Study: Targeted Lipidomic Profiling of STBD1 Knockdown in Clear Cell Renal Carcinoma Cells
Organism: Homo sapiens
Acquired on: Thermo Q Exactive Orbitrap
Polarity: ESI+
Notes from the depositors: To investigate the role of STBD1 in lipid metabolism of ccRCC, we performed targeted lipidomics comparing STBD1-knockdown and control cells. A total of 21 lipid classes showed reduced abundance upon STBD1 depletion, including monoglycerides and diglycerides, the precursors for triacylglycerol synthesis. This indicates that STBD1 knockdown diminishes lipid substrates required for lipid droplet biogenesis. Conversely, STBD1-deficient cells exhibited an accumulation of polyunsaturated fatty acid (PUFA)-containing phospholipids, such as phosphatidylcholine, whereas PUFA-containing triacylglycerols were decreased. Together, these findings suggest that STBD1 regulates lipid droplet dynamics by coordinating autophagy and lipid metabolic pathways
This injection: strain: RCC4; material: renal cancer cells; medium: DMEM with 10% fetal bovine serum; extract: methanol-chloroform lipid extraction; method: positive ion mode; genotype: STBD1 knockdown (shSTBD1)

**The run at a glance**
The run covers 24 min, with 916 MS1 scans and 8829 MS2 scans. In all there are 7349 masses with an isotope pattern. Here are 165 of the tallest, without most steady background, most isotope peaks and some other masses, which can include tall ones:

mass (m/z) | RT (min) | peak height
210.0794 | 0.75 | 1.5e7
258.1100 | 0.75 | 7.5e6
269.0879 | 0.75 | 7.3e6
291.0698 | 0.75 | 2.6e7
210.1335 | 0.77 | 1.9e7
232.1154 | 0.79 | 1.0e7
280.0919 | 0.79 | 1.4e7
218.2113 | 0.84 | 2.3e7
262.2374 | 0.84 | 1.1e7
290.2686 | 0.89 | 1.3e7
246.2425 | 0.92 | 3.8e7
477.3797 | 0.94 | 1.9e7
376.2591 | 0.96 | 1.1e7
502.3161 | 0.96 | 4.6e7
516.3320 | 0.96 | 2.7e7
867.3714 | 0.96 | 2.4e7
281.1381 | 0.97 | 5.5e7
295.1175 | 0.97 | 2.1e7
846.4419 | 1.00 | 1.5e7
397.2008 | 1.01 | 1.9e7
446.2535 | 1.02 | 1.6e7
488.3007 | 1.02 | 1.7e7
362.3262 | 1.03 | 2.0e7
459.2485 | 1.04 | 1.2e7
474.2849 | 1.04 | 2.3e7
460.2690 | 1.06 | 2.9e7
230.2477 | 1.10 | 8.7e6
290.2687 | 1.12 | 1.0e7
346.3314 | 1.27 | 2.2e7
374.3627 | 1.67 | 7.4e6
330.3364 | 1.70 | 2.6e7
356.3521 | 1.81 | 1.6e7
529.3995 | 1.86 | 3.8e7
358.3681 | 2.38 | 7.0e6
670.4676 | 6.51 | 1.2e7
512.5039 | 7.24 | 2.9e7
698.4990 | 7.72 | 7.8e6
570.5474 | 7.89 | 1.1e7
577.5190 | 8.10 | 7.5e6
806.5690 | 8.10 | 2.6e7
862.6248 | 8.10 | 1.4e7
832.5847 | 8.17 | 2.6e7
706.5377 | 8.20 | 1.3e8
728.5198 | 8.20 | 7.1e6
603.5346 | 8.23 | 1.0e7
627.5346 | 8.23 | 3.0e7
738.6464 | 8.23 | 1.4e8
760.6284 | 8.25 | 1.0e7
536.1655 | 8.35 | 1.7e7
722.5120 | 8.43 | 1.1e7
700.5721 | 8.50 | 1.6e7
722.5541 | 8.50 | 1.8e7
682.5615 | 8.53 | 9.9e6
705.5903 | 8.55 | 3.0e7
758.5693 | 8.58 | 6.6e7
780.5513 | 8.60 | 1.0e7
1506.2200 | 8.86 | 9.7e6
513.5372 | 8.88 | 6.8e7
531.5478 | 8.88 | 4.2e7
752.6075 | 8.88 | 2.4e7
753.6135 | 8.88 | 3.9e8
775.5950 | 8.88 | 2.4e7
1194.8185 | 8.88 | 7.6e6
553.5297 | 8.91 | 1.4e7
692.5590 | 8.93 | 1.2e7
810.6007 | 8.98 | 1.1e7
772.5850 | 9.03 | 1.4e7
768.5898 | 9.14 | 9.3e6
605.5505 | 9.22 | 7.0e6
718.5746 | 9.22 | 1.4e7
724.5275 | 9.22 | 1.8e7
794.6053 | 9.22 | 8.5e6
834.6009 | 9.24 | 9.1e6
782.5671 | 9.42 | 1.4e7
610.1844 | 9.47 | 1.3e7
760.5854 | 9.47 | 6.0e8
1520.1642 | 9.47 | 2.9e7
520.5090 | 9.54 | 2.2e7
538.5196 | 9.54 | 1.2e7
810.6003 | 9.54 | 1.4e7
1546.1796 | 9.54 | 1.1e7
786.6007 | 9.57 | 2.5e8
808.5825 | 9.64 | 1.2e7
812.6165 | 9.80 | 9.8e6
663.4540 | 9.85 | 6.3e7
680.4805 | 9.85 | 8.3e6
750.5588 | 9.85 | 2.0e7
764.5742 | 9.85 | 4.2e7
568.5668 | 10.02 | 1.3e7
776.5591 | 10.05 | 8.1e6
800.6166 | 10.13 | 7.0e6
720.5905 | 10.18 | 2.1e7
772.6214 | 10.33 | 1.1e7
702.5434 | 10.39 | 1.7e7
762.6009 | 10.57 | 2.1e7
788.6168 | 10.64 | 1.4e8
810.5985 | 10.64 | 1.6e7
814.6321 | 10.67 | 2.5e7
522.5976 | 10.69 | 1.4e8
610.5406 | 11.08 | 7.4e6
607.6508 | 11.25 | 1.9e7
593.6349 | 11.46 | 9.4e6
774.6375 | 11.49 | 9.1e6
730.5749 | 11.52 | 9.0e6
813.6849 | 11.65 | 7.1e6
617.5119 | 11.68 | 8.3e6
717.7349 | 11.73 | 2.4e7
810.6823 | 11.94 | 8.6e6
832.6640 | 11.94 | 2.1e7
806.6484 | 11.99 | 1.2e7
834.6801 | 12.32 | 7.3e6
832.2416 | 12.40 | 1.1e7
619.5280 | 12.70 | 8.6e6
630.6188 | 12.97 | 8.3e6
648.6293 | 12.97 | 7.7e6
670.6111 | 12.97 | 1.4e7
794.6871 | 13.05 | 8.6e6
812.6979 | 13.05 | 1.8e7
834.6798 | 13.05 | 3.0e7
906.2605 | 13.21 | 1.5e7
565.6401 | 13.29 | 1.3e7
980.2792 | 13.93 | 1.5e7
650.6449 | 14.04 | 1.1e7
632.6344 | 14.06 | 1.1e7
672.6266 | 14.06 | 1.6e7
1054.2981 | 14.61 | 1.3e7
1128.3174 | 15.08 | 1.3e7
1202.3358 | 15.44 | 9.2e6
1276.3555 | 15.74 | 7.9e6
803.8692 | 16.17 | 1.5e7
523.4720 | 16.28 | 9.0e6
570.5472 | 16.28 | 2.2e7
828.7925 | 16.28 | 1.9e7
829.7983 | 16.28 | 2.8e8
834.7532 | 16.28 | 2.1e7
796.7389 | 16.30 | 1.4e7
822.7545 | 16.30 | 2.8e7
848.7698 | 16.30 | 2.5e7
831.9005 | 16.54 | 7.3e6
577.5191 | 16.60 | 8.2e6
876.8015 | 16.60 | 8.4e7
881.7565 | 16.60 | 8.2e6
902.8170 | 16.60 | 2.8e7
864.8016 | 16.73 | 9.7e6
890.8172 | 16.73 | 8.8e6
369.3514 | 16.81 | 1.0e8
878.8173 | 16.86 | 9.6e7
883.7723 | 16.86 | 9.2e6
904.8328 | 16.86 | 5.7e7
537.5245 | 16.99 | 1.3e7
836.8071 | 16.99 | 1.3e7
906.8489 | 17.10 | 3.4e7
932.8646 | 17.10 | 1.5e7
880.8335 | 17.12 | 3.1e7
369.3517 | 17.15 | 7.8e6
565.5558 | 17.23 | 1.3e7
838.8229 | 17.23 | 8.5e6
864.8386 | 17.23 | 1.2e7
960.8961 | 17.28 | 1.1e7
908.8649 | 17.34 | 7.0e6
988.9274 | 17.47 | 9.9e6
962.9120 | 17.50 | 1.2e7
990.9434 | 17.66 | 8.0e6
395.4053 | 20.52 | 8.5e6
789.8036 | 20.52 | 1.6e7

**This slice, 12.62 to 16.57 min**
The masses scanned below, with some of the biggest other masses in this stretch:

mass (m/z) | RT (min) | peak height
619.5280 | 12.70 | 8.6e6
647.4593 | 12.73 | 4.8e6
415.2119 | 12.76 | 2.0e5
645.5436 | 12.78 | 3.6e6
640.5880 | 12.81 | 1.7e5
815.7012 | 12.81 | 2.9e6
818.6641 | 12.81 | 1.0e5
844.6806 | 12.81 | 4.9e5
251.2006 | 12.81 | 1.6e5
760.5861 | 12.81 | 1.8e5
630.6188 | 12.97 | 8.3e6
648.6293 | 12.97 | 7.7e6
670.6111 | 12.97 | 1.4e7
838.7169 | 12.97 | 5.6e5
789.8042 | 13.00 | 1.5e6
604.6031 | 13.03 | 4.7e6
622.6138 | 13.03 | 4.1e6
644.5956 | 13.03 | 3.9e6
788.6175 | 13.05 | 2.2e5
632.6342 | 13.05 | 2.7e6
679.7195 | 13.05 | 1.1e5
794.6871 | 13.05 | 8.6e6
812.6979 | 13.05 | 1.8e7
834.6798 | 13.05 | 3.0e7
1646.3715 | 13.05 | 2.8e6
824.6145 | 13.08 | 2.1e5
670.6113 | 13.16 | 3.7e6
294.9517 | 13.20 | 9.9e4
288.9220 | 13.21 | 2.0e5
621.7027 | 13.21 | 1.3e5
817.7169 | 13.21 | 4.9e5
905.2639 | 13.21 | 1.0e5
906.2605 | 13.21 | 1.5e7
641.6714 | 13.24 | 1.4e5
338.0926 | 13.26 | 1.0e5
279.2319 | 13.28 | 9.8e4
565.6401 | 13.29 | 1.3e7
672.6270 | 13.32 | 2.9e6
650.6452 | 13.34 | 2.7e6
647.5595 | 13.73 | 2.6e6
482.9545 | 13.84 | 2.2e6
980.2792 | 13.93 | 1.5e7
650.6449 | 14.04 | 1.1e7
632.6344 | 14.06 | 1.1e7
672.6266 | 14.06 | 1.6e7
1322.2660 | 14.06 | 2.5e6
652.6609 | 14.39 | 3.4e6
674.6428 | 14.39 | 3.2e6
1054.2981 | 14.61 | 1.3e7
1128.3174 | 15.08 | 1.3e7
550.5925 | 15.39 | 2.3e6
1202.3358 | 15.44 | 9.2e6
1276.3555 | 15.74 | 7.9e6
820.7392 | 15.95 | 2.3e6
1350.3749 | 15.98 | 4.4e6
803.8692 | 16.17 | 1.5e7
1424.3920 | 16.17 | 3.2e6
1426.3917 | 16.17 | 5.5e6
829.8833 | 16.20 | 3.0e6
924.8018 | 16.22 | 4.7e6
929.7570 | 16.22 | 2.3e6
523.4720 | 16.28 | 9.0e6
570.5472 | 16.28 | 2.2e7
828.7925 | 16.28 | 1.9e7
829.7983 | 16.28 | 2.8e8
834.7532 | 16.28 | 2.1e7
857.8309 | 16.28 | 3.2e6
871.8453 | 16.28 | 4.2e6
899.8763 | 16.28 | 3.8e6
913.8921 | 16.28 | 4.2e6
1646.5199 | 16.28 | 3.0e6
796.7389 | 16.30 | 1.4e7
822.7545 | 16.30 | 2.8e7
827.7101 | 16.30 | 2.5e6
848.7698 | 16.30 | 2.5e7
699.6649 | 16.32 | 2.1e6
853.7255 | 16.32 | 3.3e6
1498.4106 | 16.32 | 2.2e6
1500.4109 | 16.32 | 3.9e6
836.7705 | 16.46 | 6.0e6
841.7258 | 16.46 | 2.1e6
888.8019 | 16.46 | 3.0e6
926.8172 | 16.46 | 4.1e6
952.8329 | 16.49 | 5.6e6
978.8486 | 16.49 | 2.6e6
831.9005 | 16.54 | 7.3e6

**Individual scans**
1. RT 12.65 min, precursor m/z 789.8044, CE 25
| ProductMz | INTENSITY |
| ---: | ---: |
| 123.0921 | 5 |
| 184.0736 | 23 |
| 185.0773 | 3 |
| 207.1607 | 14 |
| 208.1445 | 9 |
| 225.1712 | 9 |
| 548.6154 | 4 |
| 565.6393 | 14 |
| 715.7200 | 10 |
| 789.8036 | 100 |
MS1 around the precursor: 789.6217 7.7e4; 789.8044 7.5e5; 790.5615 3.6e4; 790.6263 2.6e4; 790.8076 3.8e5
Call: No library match. No formula scored well. Low-mass fragments fit 123.0921 C7H11N2+.

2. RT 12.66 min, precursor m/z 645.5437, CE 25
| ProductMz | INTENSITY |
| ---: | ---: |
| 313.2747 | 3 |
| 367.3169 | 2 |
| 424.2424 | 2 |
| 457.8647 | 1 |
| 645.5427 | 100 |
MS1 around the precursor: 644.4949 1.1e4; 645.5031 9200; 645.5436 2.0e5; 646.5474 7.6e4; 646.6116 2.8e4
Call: The ion is C39H74NaO5+. A better scan would help confirm this.

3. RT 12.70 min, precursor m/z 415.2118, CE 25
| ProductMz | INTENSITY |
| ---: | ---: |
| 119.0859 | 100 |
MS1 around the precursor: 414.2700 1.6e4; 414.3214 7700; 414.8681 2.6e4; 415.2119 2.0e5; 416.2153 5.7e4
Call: The ion is C24H31O6+.
Peak formulas, by exact mass:
- m/z 119.0859 C9H11+

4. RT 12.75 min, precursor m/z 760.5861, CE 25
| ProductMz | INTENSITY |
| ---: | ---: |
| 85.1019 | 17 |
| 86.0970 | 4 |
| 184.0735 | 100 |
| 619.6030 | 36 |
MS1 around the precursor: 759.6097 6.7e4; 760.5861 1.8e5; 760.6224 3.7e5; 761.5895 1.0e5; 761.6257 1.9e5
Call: C42H83NO8P+; most likely C42H82NO8P as [M+H]+. No structure assigned. Class: Glycerophospholipids. The spectrum may be mixed.
Peak formulas, by exact mass:
- m/z 85.1019 C6H13+
- m/z 86.0970 C5H12N+
- m/z 184.0735 C5H15NO4P+

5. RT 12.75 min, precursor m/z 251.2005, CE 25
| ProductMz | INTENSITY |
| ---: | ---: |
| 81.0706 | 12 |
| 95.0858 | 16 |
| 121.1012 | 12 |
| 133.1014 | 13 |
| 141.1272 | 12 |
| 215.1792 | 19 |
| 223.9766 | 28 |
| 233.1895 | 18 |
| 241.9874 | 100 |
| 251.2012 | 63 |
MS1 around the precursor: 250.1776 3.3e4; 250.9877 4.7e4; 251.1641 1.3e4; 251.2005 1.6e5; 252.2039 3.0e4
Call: The ion is C16H27O2+.

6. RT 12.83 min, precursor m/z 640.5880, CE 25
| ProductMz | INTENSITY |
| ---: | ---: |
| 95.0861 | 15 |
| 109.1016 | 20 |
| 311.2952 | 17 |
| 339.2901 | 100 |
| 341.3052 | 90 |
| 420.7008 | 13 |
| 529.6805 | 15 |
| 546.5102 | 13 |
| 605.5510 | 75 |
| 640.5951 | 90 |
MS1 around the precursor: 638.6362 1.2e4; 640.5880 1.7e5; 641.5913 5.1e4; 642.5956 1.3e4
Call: Lipid: DG 18:0_18:1 (C39H74O5, [M+NH4]+).
Peak formulas, by exact mass:
- m/z 95.0861 C7H11+
- m/z 109.1016 C8H13+
- m/z 311.2952 C20H39O2+
- m/z 339.2901 C21H39O3+
- m/z 640.5951 C39H78NO5+ (precursor)

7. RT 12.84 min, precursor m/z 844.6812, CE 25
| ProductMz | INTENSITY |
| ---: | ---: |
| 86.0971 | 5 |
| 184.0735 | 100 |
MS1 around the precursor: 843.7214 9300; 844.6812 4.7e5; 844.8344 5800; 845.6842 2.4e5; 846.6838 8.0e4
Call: C48H95NO8P+; most likely C48H94NO8P as [M+H]+. No structure assigned. Class: Glycerophospholipids.
Peak formulas, by exact mass:
- m/z 86.0971 C5H12N+
- m/z 184.0735 C5H15NO4P+

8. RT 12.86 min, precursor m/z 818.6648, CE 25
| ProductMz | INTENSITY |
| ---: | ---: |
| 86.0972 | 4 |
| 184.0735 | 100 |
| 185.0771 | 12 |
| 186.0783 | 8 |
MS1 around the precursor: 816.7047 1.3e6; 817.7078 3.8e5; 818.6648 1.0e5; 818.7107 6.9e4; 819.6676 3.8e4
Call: phosphatidylcholine; PC 38:0; C46H92NO8P; [M+H]+.
Peak formulas, by exact mass:
- m/z 86.0972 C5H12N+
- m/z 184.0735 C5H15NO4P+

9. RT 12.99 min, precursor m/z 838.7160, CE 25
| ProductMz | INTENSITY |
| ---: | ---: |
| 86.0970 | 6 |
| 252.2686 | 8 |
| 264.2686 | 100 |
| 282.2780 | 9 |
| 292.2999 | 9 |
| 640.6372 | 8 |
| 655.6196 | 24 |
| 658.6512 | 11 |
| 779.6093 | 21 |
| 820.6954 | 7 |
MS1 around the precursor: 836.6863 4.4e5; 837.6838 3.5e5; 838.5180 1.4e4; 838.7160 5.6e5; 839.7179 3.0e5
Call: Lipid: HexCer 18:1;O2/26:1 (C50H95NO8, [M+H]+). Double-bond positions are not determined.
Peak formulas, by exact mass:
- m/z 658.6512 C44H84NO2+ loss of C6H12O6

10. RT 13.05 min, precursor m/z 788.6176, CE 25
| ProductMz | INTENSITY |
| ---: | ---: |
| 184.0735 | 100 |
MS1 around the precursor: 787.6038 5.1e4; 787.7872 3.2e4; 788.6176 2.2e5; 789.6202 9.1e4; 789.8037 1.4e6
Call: phosphatidylcholine; PC 36:1; C44H86NO8P; [M+H]+. Sum composition; the individual chains are not resolved.
Peak formulas, by exact mass:
- m/z 184.0735 C5H15NO4P+

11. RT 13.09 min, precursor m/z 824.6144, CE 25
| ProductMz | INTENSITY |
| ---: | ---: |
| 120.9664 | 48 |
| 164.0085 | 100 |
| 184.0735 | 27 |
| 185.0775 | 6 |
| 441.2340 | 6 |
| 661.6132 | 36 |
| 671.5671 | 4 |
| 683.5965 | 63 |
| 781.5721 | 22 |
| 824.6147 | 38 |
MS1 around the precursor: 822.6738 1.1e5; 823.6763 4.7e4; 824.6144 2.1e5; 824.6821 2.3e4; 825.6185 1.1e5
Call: The ion is C45H88NNaO8P+. Class: Glycerophospholipids.
Peak formulas, by exact mass:
- m/z 164.0085 C2H8NNaO4P+
- m/z 661.6132 C41H82NaO4+ loss of C4H6NO4P
- m/z 683.5965 C43H80NaO4+ loss of C2H8NO4P
- m/z 824.6147 C45H88NNaO8P+ (precursor)

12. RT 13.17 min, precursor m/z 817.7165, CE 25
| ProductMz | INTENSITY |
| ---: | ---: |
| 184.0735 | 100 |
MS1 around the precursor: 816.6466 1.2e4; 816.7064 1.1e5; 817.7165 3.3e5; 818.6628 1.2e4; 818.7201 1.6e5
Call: Lipid: SM 42:0;O2 (C47H97N2O6P, [M+H]+). Only the total of carbons and double bonds is known.
Peak formulas, by exact mass:
- m/z 184.0735 C5H15NO4P+

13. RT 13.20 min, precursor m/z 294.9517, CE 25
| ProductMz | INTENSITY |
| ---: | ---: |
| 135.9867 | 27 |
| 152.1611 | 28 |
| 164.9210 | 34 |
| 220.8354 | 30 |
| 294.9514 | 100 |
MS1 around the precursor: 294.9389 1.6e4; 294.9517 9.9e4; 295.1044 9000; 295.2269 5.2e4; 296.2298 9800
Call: Likely inorganic or metal-containing ion.

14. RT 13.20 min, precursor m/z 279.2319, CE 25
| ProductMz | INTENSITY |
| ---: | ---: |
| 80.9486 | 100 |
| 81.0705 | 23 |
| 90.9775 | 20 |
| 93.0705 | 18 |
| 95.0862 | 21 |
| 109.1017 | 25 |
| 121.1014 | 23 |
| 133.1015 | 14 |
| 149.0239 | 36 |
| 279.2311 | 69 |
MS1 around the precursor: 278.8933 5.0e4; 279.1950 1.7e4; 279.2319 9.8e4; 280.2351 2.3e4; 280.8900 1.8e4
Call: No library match. No formula scored well. Low-mass fragments fit 133.1015 C10H13+, 121.1014 C9H13+, 109.1017 C8H13+, 95.0862 C7H11+, 93.0705 C7H9+, 81.0705 C6H9+.

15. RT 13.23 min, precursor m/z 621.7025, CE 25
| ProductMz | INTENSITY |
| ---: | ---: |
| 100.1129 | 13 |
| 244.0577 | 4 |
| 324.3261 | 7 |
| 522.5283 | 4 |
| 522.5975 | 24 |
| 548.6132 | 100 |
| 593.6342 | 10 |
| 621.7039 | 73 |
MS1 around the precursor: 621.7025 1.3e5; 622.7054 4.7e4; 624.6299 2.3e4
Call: C42H89N2+; most likely C42H88N2 as [M+H]+. No structure assigned.

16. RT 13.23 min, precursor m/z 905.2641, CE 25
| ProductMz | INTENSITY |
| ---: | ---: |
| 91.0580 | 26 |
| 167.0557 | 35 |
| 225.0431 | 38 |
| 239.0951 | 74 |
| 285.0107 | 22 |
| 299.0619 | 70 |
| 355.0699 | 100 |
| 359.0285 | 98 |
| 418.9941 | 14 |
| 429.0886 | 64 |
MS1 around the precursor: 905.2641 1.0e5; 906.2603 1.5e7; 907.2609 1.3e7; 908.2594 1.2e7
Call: Likely siloxane background ion.

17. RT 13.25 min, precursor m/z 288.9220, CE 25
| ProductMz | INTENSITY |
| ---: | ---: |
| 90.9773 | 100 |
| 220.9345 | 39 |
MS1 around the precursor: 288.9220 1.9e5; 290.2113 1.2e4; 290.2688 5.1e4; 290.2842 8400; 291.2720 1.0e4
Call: Likely inorganic or metal-containing ion.

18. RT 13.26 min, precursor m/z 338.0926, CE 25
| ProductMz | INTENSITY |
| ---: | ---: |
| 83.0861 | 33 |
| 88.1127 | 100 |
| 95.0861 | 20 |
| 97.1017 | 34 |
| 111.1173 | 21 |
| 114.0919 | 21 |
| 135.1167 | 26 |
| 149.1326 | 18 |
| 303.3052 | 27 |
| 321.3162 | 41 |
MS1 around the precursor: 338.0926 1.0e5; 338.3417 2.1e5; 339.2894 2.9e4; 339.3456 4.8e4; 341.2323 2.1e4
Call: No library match. No formula scored well. Low-mass fragments fit 114.0919 C6H12NO+, 111.1173 C8H15+, 97.1017 C7H13+, 95.0861 C7H11+, 88.1127 C5H14N+, 83.0861 C6H11+. The spectrum may be mixed.

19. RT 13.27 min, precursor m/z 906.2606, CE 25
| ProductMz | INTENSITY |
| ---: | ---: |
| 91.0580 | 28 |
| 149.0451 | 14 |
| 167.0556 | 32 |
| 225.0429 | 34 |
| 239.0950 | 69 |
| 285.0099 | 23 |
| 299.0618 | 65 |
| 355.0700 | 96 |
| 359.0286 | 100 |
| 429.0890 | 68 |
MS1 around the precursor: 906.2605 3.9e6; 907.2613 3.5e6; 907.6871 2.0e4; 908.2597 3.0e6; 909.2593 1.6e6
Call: Likely siloxane background ion.

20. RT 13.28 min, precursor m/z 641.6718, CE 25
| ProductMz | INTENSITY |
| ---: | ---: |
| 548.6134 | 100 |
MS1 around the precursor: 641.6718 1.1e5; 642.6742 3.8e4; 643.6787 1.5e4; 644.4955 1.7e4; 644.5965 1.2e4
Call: Likely inorganic or metal-containing ion.

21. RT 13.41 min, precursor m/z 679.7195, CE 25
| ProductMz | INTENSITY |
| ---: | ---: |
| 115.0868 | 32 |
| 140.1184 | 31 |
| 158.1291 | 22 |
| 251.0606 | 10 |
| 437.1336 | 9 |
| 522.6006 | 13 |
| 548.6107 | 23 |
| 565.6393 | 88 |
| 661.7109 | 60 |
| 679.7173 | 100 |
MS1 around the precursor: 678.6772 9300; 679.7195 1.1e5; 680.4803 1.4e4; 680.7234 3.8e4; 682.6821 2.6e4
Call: Likely inorganic or metal-containing ion.

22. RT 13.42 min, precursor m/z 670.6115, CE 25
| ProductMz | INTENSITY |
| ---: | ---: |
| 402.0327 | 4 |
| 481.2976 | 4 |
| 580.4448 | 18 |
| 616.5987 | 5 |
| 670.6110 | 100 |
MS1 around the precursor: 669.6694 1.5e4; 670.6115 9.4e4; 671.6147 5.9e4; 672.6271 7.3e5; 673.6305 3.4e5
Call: Tentative composition C42H81NNaO3+. Another ion of the same compound would help confirm this.

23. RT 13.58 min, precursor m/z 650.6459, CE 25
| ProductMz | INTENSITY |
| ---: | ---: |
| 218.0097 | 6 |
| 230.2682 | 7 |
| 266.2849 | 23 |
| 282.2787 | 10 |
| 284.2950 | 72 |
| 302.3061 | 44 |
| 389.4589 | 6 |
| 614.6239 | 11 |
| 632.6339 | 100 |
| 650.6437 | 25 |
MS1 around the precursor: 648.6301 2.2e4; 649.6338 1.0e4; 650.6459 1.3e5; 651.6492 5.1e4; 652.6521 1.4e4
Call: The ion is C42H84NO3+.

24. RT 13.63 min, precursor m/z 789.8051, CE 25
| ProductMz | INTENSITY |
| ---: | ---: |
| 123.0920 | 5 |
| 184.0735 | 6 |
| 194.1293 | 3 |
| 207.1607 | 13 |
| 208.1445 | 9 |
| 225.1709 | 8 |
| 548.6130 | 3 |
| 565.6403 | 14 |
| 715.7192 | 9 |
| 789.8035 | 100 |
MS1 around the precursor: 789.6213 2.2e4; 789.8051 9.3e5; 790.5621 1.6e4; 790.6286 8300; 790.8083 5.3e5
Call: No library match. No formula scored well. Low-mass fragments fit 123.0920 C7H11N2+.

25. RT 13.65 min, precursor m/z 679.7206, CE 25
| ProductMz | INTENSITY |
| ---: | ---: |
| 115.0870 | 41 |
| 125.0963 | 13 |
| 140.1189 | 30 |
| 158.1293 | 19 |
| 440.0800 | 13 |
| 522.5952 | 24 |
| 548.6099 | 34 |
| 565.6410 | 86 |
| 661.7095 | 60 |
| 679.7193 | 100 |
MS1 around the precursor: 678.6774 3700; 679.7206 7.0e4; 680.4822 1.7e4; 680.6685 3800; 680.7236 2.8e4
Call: Likely inorganic or metal-containing ion.

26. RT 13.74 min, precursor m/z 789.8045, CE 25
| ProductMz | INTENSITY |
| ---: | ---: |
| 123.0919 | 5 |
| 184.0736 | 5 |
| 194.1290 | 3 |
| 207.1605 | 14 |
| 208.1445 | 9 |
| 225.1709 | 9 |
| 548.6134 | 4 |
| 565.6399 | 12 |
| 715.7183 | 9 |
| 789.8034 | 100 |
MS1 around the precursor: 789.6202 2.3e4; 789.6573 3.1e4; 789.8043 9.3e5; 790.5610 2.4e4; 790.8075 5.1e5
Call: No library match. No formula scored well. Low-mass fragments fit 123.0919 C7H11N2+.

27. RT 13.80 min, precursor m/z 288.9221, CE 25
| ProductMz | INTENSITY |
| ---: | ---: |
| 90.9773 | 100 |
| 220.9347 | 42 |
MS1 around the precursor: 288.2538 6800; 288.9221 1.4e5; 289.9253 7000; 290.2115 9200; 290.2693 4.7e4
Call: Likely inorganic or metal-containing ion.

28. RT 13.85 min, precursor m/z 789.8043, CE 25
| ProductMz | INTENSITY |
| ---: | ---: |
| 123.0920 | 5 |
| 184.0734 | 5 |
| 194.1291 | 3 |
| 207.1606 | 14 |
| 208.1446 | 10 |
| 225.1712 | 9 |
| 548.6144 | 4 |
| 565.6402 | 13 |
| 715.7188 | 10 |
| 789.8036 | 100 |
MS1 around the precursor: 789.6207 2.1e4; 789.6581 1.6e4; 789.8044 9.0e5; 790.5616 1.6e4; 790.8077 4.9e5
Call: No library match. No formula scored well. Low-mass fragments fit 123.0920 C7H11N2+.

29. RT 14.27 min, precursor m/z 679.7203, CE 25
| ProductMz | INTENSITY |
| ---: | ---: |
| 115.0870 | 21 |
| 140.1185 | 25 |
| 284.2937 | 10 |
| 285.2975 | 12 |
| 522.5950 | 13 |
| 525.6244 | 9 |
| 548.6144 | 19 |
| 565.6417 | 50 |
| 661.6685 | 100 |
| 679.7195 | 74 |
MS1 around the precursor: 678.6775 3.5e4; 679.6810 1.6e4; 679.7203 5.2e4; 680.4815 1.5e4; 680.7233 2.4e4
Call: Likely inorganic or metal-containing ion.

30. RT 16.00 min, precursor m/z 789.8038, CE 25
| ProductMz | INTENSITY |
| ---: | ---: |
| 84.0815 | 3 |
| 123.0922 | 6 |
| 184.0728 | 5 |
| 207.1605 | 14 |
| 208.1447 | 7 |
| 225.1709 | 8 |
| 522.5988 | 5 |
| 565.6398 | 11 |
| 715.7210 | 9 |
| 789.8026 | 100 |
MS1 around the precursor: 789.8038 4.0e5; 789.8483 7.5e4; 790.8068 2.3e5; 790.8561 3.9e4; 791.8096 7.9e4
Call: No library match. No formula scored well. Low-mass fragments fit 123.0922 C7H11N2+, 84.0815 C5H10N+.

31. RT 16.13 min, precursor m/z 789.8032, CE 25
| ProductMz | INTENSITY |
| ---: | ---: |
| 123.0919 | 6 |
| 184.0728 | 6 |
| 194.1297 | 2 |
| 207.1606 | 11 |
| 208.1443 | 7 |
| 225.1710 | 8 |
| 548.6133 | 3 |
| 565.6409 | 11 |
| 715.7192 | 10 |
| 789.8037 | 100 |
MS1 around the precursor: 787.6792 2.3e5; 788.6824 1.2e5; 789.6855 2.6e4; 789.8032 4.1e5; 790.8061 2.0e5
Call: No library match. No formula scored well. Low-mass fragments fit 123.0919 C7H11N2+.

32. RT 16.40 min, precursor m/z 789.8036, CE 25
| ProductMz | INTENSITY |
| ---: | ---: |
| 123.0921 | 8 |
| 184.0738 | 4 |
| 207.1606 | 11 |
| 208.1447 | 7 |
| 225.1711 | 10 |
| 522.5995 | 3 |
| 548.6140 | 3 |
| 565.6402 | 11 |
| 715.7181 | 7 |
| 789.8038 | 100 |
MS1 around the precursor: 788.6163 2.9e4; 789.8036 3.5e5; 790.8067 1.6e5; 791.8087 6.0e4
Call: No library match. No formula scored well. Low-mass fragments fit 123.0921 C7H11N2+.

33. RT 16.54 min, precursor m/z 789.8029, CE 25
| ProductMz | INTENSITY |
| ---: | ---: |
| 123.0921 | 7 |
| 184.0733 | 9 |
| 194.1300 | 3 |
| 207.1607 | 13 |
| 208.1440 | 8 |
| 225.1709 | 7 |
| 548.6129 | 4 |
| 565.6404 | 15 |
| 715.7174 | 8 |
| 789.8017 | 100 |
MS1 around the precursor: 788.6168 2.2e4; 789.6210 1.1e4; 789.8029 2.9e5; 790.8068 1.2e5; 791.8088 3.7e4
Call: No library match. No formula scored well. Low-mass fragments fit 123.0921 C7H11N2+.

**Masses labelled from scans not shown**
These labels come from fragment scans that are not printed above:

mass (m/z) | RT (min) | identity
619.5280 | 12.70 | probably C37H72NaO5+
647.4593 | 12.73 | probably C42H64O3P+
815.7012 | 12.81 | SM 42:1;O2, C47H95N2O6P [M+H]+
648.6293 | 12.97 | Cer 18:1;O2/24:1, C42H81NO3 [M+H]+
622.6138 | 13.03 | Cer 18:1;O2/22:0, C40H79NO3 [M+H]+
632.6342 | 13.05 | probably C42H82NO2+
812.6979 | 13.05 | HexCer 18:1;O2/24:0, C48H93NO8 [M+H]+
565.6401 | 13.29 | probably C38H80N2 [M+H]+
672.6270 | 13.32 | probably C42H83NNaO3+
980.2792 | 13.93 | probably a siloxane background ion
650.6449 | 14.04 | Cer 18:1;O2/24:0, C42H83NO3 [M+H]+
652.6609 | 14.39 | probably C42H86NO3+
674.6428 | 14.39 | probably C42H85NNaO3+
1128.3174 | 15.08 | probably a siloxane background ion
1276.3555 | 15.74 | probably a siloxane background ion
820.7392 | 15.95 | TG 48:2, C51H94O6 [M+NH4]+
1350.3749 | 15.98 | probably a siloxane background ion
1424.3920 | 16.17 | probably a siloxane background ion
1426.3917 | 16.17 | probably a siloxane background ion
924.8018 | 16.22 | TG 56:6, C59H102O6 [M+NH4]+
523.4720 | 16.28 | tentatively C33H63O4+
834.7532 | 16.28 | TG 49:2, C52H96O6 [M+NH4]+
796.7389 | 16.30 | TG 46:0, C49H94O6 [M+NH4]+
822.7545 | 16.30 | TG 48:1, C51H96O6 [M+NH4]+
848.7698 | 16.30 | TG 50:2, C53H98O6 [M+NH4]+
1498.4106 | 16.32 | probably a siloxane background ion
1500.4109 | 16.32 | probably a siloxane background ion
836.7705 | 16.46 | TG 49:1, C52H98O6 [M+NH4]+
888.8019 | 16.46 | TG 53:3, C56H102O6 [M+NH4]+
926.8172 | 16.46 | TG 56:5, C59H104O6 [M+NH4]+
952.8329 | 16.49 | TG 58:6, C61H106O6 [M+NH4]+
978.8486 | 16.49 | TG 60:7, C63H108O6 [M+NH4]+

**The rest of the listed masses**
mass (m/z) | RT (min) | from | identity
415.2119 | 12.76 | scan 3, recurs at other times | C24H31O6+ (perhaps background, or a peak's tail)
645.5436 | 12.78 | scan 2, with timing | probably [M+Na]+ of the molecule that gives 640.5880 (DG 18:0_18:1)
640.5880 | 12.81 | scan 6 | DG 18:0_18:1, C39H74O5 [M+NH4]+
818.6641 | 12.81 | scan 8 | PC 38:0, C46H92NO8P [M+H]+
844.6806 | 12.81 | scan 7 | probably C48H94NO8P [M+H]+
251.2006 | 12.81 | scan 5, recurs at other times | probably C16H27O2+ (perhaps background, or a peak's tail)
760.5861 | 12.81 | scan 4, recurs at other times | probably C42H82NO8P [M+H]+ (the spectrum may be mixed) (perhaps background, or a peak's tail)
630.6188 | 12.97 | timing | probably [M+H-H2O]+ of the molecule that gives 648.6293 (Cer 18:1;O2/24:1)
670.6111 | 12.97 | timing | probably [M+Na]+ of the molecule that gives 648.6293 (Cer 18:1;O2/24:1)
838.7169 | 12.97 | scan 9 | HexCer 18:1;O2/26:1, C50H95NO8 [M+H]+
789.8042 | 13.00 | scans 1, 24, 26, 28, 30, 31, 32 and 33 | unknown
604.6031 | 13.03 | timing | probably [M+H-H2O]+ of the molecule that gives 622.6138 (Cer 18:1;O2/22:0)
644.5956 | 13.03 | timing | probably [M+Na]+ of the molecule that gives 622.6138 (Cer 18:1;O2/22:0)
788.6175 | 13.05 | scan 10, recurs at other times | PC 36:1, C44H86NO8P [M+H]+ (perhaps background, or a peak's tail)
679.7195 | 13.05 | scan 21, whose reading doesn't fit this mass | unknown
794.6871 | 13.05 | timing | probably [M+H-H2O]+ of the molecule that gives 812.6979 (HexCer 18:1;O2/24:0)
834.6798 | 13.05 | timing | probably [M+Na]+ of the molecule that gives 812.6979 (HexCer 18:1;O2/24:0)
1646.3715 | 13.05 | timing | probably [2M+Na]+ of the molecule that gives 812.6979 (HexCer 18:1;O2/24:0)
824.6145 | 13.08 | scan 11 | C45H88NNaO8P+
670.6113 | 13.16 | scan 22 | tentatively C42H81NNaO3+
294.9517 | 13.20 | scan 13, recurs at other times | probably an inorganic or metal-containing ion (perhaps background, or a peak's tail)
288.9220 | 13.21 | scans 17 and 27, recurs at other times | probably an inorganic or metal-containing ion (perhaps background, or a peak's tail)
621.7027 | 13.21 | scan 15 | probably C42H88N2 [M+H]+
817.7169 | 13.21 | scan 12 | SM 42:0;O2, C47H97N2O6P [M+H]+
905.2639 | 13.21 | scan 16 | probably a siloxane background ion
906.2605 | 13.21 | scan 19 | probably a siloxane background ion
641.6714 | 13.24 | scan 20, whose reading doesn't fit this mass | unknown
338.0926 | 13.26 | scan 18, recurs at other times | unknown (perhaps background, or a peak's tail)
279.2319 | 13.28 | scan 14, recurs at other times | unknown (perhaps background, or a peak's tail)
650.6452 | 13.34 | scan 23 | probably C42H84NO3+
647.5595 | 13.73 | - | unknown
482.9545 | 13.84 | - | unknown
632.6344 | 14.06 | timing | probably [M+H-H2O]+ of the molecule that gives 650.6449 (Cer 18:1;O2/24:0)
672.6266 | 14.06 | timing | probably [M+Na]+ of the molecule that gives 650.6449 (Cer 18:1;O2/24:0)
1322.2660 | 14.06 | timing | probably [2M+Na]+ of the molecule that gives 650.6449 (Cer 18:1;O2/24:0)
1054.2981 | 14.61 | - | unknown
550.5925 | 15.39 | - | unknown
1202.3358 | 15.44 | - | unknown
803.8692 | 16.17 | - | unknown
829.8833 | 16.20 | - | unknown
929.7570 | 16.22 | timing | probably [M+Na]+ of the molecule that gives 924.8018 (TG 56:6)
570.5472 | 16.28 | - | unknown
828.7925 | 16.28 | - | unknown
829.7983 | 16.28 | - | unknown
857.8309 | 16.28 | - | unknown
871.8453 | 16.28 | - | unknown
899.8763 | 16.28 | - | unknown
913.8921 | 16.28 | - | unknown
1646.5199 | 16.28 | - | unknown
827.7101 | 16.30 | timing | probably [M+Na]+ of the molecule that gives 822.7545 (TG 48:1)
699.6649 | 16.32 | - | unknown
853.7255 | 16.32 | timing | probably [M+Na]+ of the molecule that gives 848.7698 (TG 50:2)
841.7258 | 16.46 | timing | probably [M+Na]+ of the molecule that gives 836.7705 (TG 49:1)
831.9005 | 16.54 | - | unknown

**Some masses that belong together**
- At 12.81 min, 2 masses probably come from one molecule, DG 18:0_18:1 (C39H74O5): 640.5880 [M+NH4]+ and 645.5436 [M+Na]+.
- At 12.97 min, 3 masses probably come from one molecule, Cer 18:1;O2/24:1 (C42H81NO3): 648.6293 [M+H]+, 670.6111 [M+Na]+ and 630.6188 [M+H-H2O]+.
- At 13.03 min, 3 masses probably come from one molecule, Cer 18:1;O2/22:0 (C40H79NO3): 622.6138 [M+H]+, 644.5956 [M+Na]+ and 604.6031 [M+H-H2O]+.
- At 13.05 min, 4 masses probably come from one molecule, HexCer 18:1;O2/24:0 (C48H93NO8): 812.6979 [M+H]+, 834.6798 [M+Na]+, 794.6871 [M+H-H2O]+ and 1646.3715 [2M+Na]+.
- At 14.04 min, 4 masses probably come from one molecule, Cer 18:1;O2/24:0 (C42H83NO3): 650.6449 [M+H]+, 672.6266 [M+Na]+, 632.6344 [M+H-H2O]+ and 1322.2660 [2M+Na]+.
- At 16.22 min, 2 masses probably come from one molecule, TG 56:6 (C59H102O6): 924.8018 [M+NH4]+ and 929.7570 [M+Na]+.
- At 16.30 min, 2 masses probably come from one molecule, TG 48:1 (C51H96O6): 822.7545 [M+NH4]+ and 827.7101 [M+Na]+.
- At 16.30 min, 2 masses probably come from one molecule, TG 50:2 (C53H98O6): 848.7698 [M+NH4]+ and 853.7255 [M+Na]+.
- At 16.46 min, 2 masses probably come from one molecule, TG 49:1 (C52H98O6): 836.7705 [M+NH4]+ and 841.7258 [M+Na]+.